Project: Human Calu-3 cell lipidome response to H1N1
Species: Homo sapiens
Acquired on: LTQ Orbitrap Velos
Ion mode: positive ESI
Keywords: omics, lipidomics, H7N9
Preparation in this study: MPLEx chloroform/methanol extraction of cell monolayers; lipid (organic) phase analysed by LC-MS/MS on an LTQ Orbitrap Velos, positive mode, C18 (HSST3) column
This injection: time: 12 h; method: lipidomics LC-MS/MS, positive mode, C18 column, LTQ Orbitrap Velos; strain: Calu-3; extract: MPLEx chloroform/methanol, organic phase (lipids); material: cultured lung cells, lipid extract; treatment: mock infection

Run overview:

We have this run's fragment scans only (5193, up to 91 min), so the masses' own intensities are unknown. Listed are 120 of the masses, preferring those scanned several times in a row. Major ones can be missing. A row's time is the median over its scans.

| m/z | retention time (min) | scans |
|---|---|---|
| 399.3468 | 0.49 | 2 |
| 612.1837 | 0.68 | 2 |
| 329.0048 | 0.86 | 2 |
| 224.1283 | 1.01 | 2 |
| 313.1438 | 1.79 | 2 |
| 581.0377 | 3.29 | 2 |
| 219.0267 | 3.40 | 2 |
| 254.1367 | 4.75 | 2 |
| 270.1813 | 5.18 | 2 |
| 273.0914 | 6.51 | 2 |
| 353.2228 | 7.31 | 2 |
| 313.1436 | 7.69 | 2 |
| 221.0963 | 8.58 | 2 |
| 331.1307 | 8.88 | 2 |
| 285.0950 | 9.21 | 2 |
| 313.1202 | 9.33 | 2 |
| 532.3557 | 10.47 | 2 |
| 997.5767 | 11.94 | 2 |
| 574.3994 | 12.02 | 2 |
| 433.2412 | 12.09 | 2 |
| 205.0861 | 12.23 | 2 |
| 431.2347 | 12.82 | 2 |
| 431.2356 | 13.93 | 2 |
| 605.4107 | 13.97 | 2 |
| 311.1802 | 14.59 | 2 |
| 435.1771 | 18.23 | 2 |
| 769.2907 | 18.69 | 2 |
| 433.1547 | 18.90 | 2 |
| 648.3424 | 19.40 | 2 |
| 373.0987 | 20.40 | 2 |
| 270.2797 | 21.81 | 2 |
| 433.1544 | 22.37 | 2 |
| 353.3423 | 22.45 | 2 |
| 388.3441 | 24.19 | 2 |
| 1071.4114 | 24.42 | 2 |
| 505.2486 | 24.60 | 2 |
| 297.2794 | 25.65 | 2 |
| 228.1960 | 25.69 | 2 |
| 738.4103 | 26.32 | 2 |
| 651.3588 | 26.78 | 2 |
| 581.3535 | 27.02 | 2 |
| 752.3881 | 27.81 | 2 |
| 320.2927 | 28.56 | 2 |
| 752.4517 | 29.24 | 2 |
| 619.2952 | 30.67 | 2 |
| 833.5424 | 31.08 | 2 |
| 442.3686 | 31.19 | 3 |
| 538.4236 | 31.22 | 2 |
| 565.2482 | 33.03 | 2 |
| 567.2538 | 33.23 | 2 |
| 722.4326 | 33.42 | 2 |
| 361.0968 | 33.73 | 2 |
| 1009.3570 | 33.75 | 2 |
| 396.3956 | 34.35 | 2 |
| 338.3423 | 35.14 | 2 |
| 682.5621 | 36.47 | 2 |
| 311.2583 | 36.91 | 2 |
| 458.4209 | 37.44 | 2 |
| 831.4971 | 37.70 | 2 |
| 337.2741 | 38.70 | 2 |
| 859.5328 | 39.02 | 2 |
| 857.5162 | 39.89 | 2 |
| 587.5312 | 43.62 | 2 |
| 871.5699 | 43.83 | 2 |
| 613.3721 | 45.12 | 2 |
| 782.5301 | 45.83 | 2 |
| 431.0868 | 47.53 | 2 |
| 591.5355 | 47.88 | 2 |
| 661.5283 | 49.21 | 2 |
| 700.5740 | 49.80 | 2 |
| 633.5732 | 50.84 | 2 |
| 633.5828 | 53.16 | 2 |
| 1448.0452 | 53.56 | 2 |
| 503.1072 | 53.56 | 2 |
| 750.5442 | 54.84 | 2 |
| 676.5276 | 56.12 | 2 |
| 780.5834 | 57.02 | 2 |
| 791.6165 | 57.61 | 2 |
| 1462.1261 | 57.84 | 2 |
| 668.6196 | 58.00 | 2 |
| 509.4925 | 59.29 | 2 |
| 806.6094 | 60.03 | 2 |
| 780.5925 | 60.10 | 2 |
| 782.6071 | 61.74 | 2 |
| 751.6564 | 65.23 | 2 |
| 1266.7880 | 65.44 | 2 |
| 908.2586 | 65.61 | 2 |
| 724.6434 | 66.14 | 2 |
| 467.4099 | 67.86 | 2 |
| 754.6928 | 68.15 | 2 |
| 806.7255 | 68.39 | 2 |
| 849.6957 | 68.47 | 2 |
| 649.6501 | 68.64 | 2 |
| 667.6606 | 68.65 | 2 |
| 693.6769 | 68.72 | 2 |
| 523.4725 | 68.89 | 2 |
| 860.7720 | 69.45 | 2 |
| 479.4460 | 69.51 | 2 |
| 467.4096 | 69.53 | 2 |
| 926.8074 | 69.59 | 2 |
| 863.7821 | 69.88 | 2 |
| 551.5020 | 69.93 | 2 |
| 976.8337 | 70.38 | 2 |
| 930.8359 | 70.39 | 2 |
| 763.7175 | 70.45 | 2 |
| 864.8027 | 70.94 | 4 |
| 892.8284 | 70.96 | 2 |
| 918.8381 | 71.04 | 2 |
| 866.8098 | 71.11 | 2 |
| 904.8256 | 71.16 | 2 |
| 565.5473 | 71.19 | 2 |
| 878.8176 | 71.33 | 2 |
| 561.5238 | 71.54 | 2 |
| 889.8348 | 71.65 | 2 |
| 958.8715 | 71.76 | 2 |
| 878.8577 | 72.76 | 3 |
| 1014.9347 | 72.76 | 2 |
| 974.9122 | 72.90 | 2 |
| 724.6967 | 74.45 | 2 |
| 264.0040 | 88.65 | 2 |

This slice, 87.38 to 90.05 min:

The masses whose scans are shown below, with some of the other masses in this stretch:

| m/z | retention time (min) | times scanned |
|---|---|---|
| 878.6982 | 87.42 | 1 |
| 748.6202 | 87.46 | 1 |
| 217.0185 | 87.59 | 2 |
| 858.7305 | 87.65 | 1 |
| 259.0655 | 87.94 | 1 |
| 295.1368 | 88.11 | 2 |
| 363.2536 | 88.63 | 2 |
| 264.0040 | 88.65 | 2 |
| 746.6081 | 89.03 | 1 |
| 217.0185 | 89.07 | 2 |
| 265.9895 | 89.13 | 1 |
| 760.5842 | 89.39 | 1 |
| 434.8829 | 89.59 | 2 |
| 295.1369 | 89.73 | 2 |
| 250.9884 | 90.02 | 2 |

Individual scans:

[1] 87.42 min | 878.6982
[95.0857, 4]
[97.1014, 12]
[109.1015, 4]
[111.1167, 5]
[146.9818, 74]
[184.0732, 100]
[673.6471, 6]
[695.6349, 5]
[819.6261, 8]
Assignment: Ion formula probably C50H98NNaO7P+. This ion alone may not settle the call.
Assigned peaks: 95.0857 = C7H11+ | 97.1014 = C7H13+ | 109.1015 = C8H13+ | 111.1167 = C8H15+ | 146.9818 = C2H5NaO4P+ | 819.6261 = C47H89NaO7P+ (loss of C3H9N)

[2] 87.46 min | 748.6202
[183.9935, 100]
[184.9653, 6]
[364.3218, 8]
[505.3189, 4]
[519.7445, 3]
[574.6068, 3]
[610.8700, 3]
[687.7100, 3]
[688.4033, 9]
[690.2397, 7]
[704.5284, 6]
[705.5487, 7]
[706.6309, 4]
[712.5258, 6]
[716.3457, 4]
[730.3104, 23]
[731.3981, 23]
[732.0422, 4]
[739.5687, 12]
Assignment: Ion formula probably C42H87NO7P+. A better scan would help confirm this.

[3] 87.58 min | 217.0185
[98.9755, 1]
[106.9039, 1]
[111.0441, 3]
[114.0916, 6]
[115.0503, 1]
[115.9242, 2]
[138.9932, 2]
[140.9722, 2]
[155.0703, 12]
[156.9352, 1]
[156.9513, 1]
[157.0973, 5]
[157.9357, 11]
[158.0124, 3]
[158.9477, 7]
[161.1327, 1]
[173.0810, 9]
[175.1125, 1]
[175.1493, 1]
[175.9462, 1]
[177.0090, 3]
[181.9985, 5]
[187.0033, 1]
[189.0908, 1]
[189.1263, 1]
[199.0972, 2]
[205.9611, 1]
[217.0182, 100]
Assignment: Fragments with one fitting formula: 111.0441 C6H7O2+.

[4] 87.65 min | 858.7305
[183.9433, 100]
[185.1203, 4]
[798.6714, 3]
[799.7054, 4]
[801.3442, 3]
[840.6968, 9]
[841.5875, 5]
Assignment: Ion formula probably C50H101NO7P+. This ion alone may not settle the call. Some main peaks are unassigned, so the spectrum may be mixed.

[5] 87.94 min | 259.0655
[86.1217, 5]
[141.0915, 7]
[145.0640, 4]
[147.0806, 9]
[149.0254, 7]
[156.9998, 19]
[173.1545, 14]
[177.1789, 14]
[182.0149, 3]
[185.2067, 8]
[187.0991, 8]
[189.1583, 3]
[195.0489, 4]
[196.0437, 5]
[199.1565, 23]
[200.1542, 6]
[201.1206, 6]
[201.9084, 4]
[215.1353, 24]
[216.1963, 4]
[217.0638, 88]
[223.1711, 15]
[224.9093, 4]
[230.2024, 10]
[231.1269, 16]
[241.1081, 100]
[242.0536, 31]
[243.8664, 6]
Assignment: Fragments with one fitting formula: 141.0915 C8H13O2+.

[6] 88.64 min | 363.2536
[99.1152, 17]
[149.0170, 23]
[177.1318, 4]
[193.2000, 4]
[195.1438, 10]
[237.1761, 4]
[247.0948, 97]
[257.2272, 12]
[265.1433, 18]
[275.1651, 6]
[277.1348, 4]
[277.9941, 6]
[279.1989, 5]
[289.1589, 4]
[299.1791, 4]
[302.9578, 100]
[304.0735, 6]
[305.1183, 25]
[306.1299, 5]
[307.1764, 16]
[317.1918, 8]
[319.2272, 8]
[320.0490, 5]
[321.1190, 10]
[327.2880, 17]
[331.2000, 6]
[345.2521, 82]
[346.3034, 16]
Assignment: Ion formula probably C22H35O4+. Some main peaks are unassigned, so the spectrum may be mixed.

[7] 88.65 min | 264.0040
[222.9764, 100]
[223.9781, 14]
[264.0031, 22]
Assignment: Reads as inorganic or metal-containing ion.

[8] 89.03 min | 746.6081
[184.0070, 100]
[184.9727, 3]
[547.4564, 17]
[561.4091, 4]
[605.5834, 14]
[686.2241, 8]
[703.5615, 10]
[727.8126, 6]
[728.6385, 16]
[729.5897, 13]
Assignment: Ion formula probably C42H85NO7P+.

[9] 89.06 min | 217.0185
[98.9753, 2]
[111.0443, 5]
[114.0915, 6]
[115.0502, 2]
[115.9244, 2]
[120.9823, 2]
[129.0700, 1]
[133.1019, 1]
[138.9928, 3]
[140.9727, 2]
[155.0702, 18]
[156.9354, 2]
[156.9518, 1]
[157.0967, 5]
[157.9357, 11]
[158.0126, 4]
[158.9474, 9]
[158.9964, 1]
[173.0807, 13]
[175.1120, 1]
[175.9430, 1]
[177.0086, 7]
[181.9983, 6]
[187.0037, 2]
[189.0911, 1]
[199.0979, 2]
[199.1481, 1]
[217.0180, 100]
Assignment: Fragments with one fitting formula: 111.0443 C6H7O2+.

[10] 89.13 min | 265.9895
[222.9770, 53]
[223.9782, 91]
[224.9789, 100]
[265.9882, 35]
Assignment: Reads as inorganic or metal-containing ion.

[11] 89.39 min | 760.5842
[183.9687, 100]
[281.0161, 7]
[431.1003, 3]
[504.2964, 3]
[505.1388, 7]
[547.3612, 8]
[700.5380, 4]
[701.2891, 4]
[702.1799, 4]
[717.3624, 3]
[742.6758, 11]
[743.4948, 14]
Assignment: Ion formula probably C42H83NO8P+. A better scan would help confirm this. Some main peaks are unassigned, so the spectrum may be mixed.

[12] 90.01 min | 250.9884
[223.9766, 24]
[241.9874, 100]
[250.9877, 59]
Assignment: Reads as inorganic or metal-containing ion.

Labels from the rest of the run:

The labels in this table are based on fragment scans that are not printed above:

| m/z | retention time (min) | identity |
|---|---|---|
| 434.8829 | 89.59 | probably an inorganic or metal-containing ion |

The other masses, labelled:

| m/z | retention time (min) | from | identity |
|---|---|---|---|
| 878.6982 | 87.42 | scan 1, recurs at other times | tentatively C50H98NNaO7P+ (perhaps background, or a peak's tail) |
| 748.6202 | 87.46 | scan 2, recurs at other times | tentatively C42H87NO7P+ (perhaps background, or a peak's tail) |
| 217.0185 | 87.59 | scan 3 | unknown |
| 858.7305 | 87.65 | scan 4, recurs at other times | tentatively C50H101NO7P+ (the spectrum may be mixed) (perhaps background, or a peak's tail) |
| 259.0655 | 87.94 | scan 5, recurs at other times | unknown (perhaps background, or a peak's tail) |
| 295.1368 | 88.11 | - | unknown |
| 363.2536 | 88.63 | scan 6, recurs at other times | tentatively C22H35O4+ (the spectrum may be mixed) (perhaps background, or a peak's tail) |
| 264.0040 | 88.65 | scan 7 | probably an inorganic or metal-containing ion |
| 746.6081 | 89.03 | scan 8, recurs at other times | tentatively C42H85NO7P+ (perhaps background, or a peak's tail) |
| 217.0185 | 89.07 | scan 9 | unknown |
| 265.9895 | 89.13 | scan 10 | probably an inorganic or metal-containing ion |
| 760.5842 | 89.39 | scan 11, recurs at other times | tentatively C42H83NO8P+ (the spectrum may be mixed) (perhaps background, or a peak's tail) |
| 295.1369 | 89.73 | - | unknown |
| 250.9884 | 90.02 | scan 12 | probably an inorganic or metal-containing ion |